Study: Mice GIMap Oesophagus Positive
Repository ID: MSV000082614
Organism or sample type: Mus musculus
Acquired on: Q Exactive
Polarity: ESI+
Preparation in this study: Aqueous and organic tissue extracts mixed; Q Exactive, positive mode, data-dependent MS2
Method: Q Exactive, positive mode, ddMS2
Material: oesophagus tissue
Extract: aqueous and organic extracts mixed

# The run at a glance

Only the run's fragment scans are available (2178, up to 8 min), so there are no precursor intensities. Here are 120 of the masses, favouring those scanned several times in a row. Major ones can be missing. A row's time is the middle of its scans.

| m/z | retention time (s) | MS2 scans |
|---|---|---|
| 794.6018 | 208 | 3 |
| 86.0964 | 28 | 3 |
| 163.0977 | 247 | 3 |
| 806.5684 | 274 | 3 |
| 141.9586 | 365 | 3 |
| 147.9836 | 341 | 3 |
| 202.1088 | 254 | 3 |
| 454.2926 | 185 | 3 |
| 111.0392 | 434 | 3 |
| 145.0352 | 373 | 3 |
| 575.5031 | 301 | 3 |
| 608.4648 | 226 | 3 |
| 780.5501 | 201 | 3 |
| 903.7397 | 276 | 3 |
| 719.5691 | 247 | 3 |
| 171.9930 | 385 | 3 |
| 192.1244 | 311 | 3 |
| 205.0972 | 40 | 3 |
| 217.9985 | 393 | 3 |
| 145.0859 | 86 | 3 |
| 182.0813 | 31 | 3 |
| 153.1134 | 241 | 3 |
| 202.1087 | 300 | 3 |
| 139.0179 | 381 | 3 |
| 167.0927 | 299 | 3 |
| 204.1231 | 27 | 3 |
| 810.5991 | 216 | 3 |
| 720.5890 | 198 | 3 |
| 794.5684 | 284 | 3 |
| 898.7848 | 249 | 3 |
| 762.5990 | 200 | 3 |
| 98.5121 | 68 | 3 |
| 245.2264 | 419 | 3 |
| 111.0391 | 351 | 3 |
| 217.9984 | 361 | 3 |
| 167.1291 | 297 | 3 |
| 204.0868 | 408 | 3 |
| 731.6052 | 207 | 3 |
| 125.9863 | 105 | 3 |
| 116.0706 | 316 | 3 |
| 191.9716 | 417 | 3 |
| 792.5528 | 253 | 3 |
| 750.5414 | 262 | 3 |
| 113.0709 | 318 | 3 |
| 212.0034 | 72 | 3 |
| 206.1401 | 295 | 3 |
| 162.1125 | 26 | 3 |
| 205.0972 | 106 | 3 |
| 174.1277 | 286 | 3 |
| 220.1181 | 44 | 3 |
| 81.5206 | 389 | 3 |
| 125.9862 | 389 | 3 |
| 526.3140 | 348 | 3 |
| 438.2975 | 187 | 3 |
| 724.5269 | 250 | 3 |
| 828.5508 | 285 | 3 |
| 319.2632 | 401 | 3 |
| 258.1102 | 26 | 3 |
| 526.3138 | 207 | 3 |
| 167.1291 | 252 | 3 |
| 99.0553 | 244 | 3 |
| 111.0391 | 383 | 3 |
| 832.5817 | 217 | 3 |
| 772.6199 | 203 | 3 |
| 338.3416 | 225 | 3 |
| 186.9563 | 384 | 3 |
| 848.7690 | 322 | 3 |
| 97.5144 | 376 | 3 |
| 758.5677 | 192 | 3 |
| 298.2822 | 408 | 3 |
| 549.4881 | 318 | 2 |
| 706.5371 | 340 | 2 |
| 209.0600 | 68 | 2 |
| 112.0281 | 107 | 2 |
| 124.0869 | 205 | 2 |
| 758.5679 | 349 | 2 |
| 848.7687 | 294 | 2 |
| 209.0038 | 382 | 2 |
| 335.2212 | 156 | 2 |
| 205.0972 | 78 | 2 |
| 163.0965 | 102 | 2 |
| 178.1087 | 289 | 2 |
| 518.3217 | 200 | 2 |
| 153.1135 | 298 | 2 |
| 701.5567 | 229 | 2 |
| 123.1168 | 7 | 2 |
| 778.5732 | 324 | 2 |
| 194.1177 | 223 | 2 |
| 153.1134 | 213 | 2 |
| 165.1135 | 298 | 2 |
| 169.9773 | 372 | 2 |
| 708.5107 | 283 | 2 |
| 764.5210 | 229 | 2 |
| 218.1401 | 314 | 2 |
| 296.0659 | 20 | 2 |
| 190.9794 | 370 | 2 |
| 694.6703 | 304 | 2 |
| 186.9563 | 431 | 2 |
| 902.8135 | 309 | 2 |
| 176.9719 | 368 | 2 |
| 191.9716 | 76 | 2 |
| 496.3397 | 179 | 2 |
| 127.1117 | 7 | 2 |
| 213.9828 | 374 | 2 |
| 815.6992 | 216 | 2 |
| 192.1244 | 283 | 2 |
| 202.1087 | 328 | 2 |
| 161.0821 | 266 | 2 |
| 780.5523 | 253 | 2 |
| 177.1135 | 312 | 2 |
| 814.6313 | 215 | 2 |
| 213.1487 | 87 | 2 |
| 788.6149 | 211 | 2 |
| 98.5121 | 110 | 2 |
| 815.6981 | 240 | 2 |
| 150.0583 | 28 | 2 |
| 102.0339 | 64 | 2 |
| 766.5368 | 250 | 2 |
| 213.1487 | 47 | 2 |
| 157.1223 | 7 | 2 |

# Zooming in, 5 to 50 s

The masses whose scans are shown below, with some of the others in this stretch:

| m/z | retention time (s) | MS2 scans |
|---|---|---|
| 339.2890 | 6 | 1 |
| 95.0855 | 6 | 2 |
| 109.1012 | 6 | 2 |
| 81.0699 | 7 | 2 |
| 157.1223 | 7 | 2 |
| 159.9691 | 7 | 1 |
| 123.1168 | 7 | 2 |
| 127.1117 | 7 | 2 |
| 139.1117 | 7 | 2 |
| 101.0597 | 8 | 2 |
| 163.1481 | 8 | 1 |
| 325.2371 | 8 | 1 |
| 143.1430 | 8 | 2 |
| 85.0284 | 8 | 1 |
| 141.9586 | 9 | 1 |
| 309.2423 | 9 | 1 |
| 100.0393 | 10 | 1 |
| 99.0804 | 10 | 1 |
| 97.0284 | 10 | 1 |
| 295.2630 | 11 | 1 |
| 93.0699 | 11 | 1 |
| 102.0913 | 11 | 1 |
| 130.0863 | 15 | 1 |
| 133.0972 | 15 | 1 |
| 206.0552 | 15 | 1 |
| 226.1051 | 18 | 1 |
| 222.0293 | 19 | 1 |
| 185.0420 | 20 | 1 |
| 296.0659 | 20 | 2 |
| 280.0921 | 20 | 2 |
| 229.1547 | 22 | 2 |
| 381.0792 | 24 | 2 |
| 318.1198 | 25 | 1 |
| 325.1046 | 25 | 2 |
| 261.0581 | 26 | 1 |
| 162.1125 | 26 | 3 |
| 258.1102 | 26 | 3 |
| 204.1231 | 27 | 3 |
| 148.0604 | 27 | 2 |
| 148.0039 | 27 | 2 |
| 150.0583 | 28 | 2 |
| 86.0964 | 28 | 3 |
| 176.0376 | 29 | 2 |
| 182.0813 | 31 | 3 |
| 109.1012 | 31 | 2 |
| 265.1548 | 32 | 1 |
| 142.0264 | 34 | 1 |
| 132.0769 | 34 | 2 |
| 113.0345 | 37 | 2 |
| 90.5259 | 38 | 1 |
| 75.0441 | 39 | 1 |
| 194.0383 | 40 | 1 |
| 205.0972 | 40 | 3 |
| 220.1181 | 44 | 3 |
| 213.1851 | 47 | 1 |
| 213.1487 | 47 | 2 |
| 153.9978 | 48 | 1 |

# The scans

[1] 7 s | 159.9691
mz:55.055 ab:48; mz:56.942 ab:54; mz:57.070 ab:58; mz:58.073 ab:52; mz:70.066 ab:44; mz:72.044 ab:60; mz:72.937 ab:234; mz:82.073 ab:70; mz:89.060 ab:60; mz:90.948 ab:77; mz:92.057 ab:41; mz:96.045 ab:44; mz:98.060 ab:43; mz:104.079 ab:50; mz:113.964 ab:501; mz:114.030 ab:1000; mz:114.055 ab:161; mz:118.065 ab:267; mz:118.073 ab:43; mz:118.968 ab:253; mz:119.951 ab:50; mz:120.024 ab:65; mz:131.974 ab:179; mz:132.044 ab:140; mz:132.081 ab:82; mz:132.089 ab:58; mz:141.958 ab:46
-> Probably not a sample metabolite as such: iron adduct ion, FeC3H6NO3+. (p = 0.97)

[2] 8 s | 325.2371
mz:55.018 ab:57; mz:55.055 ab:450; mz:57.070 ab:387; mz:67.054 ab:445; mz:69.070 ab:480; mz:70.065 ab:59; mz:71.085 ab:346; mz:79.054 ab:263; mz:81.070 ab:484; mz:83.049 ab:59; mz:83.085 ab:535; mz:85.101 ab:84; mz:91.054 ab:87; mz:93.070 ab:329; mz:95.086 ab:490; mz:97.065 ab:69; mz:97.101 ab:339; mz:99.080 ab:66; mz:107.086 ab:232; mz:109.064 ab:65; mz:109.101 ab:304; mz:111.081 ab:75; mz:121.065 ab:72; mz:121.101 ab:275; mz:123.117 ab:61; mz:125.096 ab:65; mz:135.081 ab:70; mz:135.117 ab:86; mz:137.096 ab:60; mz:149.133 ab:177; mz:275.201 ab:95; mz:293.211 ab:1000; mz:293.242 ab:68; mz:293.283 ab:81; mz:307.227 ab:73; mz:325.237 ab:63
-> Tentatively the lipid FA 18:3;O2 methyl ester (C19H32O4, [M+H]+). (p = 0.63).
Fragment ions:
  m/z 55.018 C3H3O+
  m/z 55.055 C4H7+
  m/z 57.070 C4H9+
  m/z 67.054 C5H7+
  m/z 69.070 C5H9+
  m/z 71.085 C5H11+
  m/z 79.054 C6H7+
  m/z 81.070 C6H9+
  m/z 83.049 C5H7O+
  m/z 83.085 C6H11+
  m/z 85.101 C6H13+
  m/z 91.054 C7H7+
  m/z 93.070 C7H9+
  m/z 95.086 C7H11+
  m/z 97.065 C6H9O+
  m/z 97.101 C7H13+
  m/z 99.080 C6H11O+
  m/z 107.086 C8H11+
  m/z 109.064 C7H9O+
  m/z 109.101 C8H13+
  m/z 111.081 C7H11O+
  m/z 121.065 C8H9O+
  m/z 121.101 C9H13+
  m/z 123.117 C9H15+
  m/z 125.096 C8H13O+
  m/z 135.081 C9H11O+
  m/z 135.117 C10H15+
  m/z 137.096 C9H13O+
  m/z 149.133 C11H17+
  m/z 275.201 C18H27O2+
  m/z 293.211 C18H29O3+ loss of CH4O
  m/z 307.227 C19H31O3+ loss of H2O
  m/z 325.237 C19H33O4+ precursor

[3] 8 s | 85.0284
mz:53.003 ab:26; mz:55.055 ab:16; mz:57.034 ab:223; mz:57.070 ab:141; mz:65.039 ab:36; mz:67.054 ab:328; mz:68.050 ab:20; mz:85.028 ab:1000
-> Composition C4H5O2+; not identified further. May be an in-source fragment.

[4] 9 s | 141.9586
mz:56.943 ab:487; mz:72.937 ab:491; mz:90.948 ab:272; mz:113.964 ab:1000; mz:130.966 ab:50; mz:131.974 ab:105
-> Likely inorganic or metal-containing ion. (p = 0.80)

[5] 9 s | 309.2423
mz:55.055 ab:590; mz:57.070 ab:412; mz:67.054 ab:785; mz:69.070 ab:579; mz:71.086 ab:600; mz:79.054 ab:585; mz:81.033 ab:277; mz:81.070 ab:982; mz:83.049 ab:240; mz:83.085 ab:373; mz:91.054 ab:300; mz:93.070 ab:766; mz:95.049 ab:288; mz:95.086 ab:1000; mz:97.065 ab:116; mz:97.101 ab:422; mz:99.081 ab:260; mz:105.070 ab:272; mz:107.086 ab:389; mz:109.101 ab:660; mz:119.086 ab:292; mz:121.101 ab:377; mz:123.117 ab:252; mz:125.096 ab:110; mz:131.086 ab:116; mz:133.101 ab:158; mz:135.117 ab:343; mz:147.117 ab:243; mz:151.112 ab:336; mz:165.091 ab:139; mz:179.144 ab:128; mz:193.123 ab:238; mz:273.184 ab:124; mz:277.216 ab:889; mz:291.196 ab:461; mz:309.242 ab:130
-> Tentatively the lipid FA 18:3;O methyl ester (C19H32O3, [M+H]+). (p = 0.63).
Fragment ions:
  m/z 55.055 C4H7+
  m/z 57.070 C4H9+
  m/z 67.054 C5H7+
  m/z 69.070 C5H9+
  m/z 71.086 C5H11+
  m/z 79.054 C6H7+
  m/z 81.033 C5H5O+
  m/z 81.070 C6H9+
  m/z 83.049 C5H7O+
  m/z 83.085 C6H11+
  m/z 91.054 C7H7+
  m/z 93.070 C7H9+
  m/z 95.049 C6H7O+
  m/z 95.086 C7H11+
  m/z 97.065 C6H9O+
  m/z 97.101 C7H13+
  m/z 99.081 C6H11O+
  m/z 105.070 C8H9+
  m/z 107.086 C8H11+
  m/z 109.101 C8H13+
  m/z 119.086 C9H11+
  m/z 121.101 C9H13+
  m/z 123.117 C9H15+
  m/z 125.096 C8H13O+
  m/z 131.086 C10H11+
  m/z 133.101 C10H13+
  m/z 135.117 C10H15+
  m/z 147.117 C11H15+
  m/z 151.112 C10H15O+
  m/z 165.091 C10H13O2+
  m/z 179.144 C12H19O+
  m/z 193.123 C12H17O2+
  m/z 277.216 C18H29O2+ loss of CH4O
  m/z 309.242 C19H33O3+ precursor

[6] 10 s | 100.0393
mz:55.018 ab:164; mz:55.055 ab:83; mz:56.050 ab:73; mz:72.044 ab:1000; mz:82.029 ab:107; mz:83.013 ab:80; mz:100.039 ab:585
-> Tentatively Succinimide, O=C1CCC(=O)N1 (C4H5NO2, [M+H]+). (p = 0.56).
Chance of each structure for C4H5NO2 [M+H]+:
  Succinimide, O=C1CCC(=O)N1, p=56%
  5-iminooxolan-2-one, N=C1CCC(=O)O1, p=12%
  not listed, p=32%
Fragment ions:
  m/z 55.018 C3H3O+ loss of CH3NO
  m/z 56.050 C3H6N+ loss of CO2
  m/z 72.044 C3H6NO+ loss of CO
  m/z 82.029 C4H4NO+ loss of H2O
  m/z 83.013 C4H3O2+ loss of NH3
  m/z 100.039 C4H6NO2+ precursor

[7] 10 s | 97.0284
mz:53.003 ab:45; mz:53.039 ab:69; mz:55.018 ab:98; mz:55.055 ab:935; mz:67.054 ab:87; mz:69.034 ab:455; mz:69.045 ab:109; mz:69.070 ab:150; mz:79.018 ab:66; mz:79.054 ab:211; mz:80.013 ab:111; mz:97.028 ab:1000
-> Composition C5H5O2+; not identified further. May be an in-source fragment.

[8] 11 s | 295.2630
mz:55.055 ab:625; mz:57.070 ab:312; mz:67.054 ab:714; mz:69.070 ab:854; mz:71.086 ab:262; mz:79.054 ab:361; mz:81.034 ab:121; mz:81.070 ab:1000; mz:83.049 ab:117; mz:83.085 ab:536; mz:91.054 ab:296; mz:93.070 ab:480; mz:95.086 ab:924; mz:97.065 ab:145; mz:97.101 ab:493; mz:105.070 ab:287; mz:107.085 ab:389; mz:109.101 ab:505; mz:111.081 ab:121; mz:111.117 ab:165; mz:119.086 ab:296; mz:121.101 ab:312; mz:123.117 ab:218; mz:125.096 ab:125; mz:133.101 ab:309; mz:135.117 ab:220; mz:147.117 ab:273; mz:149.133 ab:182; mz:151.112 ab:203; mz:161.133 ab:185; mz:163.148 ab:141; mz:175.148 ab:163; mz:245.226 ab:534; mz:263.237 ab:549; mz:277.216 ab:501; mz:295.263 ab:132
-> Tentatively the lipid FA 18:1;O methyl ester (C19H36O3, [M+H-H2O]+). (p = 0.66).
Fragment ions:
  m/z 55.055 C4H7+
  m/z 57.070 C4H9+
  m/z 67.054 C5H7+
  m/z 69.070 C5H9+
  m/z 71.086 C5H11+
  m/z 79.054 C6H7+
  m/z 81.034 C5H5O+
  m/z 81.070 C6H9+
  m/z 83.049 C5H7O+
  m/z 83.085 C6H11+
  m/z 91.054 C7H7+
  m/z 93.070 C7H9+
  m/z 95.086 C7H11+
  m/z 97.065 C6H9O+
  m/z 97.101 C7H13+
  m/z 105.070 C8H9+
  m/z 107.085 C8H11+
  m/z 109.101 C8H13+
  m/z 111.081 C7H11O+
  m/z 111.117 C8H15+
  m/z 119.086 C9H11+
  m/z 121.101 C9H13+
  m/z 123.117 C9H15+
  m/z 125.096 C8H13O+
  m/z 133.101 C10H13+
  m/z 135.117 C10H15+
  m/z 147.117 C11H15+
  m/z 149.133 C11H17+
  m/z 151.112 C10H15O+
  m/z 161.133 C12H17+
  m/z 163.148 C12H19+
  m/z 245.226 C18H29+
  m/z 263.237 C18H31O+ loss of CH4O
  m/z 295.263 C19H35O2+ precursor

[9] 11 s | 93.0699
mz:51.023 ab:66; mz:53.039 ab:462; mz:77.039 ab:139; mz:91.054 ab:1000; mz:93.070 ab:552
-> Composition C7H9+; not identified further.

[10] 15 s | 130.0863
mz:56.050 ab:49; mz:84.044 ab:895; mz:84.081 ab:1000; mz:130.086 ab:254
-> Tentatively Pipecolic acid, O=C(O)C1CCCCN1 (C6H11NO2, [M+H]+). (p = 0.70). Likely class: Carboxylic acids and derivatives.
Chance of each structure for C6H11NO2 [M+H]+:
  Pipecolic acid, O=C(O)C1CCCCN1, p=70%
  not listed, p=30%
Fragment ions:
  m/z 56.050 C3H6N+ loss of C3H6O2
  m/z 84.044 C4H6NO+ loss of C2H6O
  m/z 84.081 C5H10N+ loss of CH2O2
  m/z 130.086 C6H12NO2+ precursor

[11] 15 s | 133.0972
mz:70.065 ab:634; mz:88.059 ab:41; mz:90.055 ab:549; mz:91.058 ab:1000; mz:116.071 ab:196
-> Composition C5H13N2O2+; not identified further. (p = 1.00). Likely class: Carboxylic acids and derivatives.
Fragment ions:
  m/z 70.065 C4H8N+ loss of CH5NO2
  m/z 90.055 C3H8NO2+ loss of C2H5N
  m/z 116.071 C5H10NO2+ loss of NH3

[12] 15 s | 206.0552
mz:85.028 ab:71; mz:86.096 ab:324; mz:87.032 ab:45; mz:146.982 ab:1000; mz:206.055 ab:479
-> Likely Phosphocholine, C[N+](C)(C)CCOP(=O)([O-])O (C5H14NO4P, [M+Na]+). (p = 0.90).
Chance of each structure for C5H14NO4P [M+Na]+:
  Phosphocholine, C[N+](C)(C)CCOP(=O)([O-])O, p=90%
  not listed, p=10%
Fragment ions:
  m/z 86.096 C5H12N+
  m/z 146.982 C2H5NaO4P+ loss of C3H9N
  m/z 206.055 C5H14NNaO4P+ precursor

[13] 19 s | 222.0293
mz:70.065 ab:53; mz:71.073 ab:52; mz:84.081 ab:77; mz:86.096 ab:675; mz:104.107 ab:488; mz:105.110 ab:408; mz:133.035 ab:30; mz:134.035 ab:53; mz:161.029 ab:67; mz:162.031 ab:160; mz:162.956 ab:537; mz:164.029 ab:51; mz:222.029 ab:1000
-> Appears at about the same time as scan 12, and the two masses fit one molecule, C5H14NO4P, as [M+Na]+ there and [M+K]+ here. Likely Phosphocholine, C[N+](C)(C)CCOP(=O)([O-])O (C5H14NO4P, [M+K]+). (p = 0.79). Likely class: Organic phosphoric acids and derivatives.
Chance of each structure for C5H14NO4P [M+K]+:
  Phosphocholine, C[N+](C)(C)CCOP(=O)([O-])O, p=79%
  not listed, p=21%
Fragment ions:
  m/z 70.065 C4H8N+
  m/z 84.081 C5H10N+
  m/z 86.096 C5H12N+
  m/z 104.107 C5H14NO+ choline
  m/z 162.956 C2H5KO4P+ loss of C3H9N
  m/z 222.029 C5H14KNO4P+ precursor

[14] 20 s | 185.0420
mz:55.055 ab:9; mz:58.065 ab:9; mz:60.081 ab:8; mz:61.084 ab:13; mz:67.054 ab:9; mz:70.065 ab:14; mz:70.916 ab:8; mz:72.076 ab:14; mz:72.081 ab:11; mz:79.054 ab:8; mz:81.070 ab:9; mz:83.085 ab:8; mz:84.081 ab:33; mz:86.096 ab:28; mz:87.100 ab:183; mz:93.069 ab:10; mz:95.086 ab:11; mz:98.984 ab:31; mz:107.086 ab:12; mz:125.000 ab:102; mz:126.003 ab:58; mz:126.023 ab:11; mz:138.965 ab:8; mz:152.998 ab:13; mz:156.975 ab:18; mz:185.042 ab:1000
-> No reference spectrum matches. Formula: undetermined. Low-mass fragments fit 55.055 C4H7+.

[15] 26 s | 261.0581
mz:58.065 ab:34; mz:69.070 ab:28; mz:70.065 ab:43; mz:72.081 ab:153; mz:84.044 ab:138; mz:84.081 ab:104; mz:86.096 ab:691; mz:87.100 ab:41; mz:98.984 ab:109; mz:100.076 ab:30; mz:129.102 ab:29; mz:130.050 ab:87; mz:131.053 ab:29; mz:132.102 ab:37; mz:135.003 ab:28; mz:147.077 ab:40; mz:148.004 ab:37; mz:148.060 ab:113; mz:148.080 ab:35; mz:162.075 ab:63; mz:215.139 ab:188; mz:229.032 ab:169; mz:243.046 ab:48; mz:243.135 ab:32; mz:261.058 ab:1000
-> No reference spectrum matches. Formula: undetermined. Losses from the precursor: CH4O to 229.032. Low-mass fragments fit 130.050 C5H8NO3+, 84.044 C4H6NO+, 70.065 C4H8N+. Often a marker: 84.044 (glutamate or glutamine fragment); isomers are possible.

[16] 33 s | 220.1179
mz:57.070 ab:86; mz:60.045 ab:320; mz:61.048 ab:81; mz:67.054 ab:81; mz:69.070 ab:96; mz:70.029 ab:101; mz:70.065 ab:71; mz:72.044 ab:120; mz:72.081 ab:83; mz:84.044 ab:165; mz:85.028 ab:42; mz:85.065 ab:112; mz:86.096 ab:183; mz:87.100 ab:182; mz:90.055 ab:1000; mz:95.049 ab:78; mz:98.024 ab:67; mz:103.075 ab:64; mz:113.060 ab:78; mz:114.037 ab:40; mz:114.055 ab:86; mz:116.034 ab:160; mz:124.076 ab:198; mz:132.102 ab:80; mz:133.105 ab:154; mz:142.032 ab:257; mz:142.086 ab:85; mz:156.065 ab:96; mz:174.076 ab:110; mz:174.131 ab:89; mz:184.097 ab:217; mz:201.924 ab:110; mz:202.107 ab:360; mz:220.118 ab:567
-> Likely pantothenic acid, CC(C)(CO)C(O)C(=O)NCCC(=O)O (C9H17NO5, [M+H]+). (p = 0.82).
Chance of each structure for C9H17NO5 [M+H]+:
  pantothenic acid, CC(C)(CO)C(O)C(=O)NCCC(=O)O, p=82%
  not listed, p=18%
Fragment ions:
  m/z 57.070 C4H9+
  m/z 60.045 C2H6NO+
  m/z 67.054 C5H7+
  m/z 69.070 C5H9+
  m/z 70.029 C3H4NO+
  m/z 70.065 C4H8N+
  m/z 72.044 C3H6NO+
  m/z 72.081 C4H10N+
  m/z 84.044 C4H6NO+
  m/z 85.028 C4H5O2+
  m/z 85.065 C5H9O+
  m/z 86.096 C5H12N+
  m/z 90.055 C3H8NO2+
  m/z 95.049 C6H7O+
  m/z 98.024 C4H4NO2+
  m/z 103.075 C5H11O2+ from *C(O)C(C)(C)CO
  m/z 113.060 C6H9O2+
  m/z 114.055 C5H8NO2+
  m/z 116.034 C4H6NO3+ from *C(=O)NCCC(=O)O
  m/z 124.076 C7H10NO+
  m/z 132.102 C6H14NO2+ loss of C3H4O3
  m/z 142.086 C7H12NO2+ loss of C2H6O3
  m/z 156.065 C7H10NO3+
  m/z 174.076 C7H12NO4+ loss of C2H6O
  m/z 184.097 C9H14NO3+ loss of 2 H2O
  m/z 202.107 C9H16NO4+ loss of H2O
  m/z 220.118 C9H18NO5+ precursor

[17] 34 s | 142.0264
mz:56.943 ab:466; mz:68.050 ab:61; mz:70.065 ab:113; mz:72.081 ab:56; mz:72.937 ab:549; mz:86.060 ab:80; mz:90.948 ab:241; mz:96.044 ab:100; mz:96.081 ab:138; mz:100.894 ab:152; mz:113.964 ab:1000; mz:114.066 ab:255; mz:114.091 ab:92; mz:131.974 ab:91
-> Likely inorganic or metal-containing ion. (p = 0.80)

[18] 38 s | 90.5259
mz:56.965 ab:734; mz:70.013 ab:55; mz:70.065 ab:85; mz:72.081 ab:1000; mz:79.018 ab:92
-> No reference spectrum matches. Formula: undetermined.

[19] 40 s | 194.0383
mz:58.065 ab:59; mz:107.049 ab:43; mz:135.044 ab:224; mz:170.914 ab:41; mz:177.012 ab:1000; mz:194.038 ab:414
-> Probably not a sample metabolite as such: iron adduct ion, FeC9H14O+. (p = 0.66)

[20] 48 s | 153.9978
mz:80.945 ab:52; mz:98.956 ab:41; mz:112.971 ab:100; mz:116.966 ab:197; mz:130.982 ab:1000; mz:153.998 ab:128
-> Likely inorganic or metal-containing ion. (p = 0.80)

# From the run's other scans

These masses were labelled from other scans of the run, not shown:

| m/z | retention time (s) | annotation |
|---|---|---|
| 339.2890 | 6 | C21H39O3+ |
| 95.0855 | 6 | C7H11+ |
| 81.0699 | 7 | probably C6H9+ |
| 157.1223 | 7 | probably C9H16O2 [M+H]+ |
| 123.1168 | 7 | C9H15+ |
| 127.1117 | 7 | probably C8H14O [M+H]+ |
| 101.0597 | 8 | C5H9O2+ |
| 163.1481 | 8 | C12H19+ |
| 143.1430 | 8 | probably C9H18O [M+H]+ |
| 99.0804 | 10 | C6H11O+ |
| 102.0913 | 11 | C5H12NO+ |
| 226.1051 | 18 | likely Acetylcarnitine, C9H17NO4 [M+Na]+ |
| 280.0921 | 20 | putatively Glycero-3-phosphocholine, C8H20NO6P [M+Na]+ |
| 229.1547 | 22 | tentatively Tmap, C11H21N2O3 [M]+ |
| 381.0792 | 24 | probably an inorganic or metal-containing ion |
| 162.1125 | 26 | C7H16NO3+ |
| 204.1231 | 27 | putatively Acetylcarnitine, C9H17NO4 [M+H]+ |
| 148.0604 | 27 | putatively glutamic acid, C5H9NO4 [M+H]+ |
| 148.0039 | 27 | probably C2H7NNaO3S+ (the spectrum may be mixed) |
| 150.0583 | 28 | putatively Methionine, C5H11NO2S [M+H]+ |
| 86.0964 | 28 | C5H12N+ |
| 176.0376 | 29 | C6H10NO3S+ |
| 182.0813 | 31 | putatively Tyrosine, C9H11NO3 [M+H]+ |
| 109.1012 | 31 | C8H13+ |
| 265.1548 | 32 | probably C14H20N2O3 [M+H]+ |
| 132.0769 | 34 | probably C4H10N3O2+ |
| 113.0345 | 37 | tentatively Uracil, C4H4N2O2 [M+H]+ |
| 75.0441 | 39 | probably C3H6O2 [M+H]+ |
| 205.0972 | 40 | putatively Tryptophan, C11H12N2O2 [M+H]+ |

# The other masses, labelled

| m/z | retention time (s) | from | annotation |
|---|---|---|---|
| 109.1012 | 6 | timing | probably [M+H-H2O]+ of the molecule that gives 127.1117 (C8H14O) |
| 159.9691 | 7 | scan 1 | probably an iron adduct ion |
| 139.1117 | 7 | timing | probably [M+H-H2O]+ of the molecule that gives 157.1223 (C9H16O2) |
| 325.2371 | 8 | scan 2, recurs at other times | tentatively FA 18:3;O2 methyl ester, C19H32O4 [M+H]+ (perhaps background, or a peak's tail) |
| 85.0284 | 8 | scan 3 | probably C4H5O2+ |
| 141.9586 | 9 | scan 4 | probably an inorganic or metal-containing ion |
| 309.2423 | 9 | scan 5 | tentatively FA 18:3;O methyl ester, C19H32O3 [M+H]+ |
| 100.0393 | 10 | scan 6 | tentatively Succinimide, C4H5NO2 [M+H]+ |
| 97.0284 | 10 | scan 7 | probably C5H5O2+ |
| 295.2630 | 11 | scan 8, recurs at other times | tentatively FA 18:1;O methyl ester, C19H36O3 [M+H-H2O]+ (perhaps background, or a peak's tail) |
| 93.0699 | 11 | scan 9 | probably C7H9+ |
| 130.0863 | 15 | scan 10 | tentatively Pipecolic acid, C6H11NO2 [M+H]+ |
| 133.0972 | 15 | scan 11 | C5H13N2O2+ |
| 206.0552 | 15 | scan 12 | likely Phosphocholine, C5H14NO4P [M+Na]+ |
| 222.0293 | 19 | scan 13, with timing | probably [M+K]+ of the molecule that gives 206.0552 (likely Phosphocholine) |
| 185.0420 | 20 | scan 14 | unlabelled |
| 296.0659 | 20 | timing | probably [M+K]+ of the molecule that gives 280.0921 (putatively Glycero-3-phosphocholine) |
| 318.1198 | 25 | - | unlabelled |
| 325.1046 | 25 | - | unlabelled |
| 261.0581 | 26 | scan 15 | unlabelled |
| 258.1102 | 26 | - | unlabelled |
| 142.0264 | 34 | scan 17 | probably an inorganic or metal-containing ion |
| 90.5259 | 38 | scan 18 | unlabelled |
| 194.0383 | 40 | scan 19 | probably an iron adduct ion |
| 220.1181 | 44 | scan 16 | likely pantothenic acid, C9H17NO5 [M+H]+ |
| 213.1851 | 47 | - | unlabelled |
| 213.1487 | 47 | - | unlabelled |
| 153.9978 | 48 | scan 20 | probably an inorganic or metal-containing ion |

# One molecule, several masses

- At 7 s, 2 masses probably come from one molecule, C9H16O2: 157.1223 [M+H]+ and 139.1117 [M+H-H2O]+.
- At 7 s, 2 masses probably come from one molecule, C8H14O: 127.1117 [M+H]+ and 109.1012 [M+H-H2O]+.
- At 15 s, 2 masses probably come from one molecule, likely Phosphocholine (C5H14NO4P): 206.0552 [M+Na]+ and 222.0293 [M+K]+.
- At 20 s, 2 masses probably come from one molecule, putatively Glycero-3-phosphocholine (C8H20NO6P): 280.0921 [M+Na]+ and 296.0659 [M+K]+.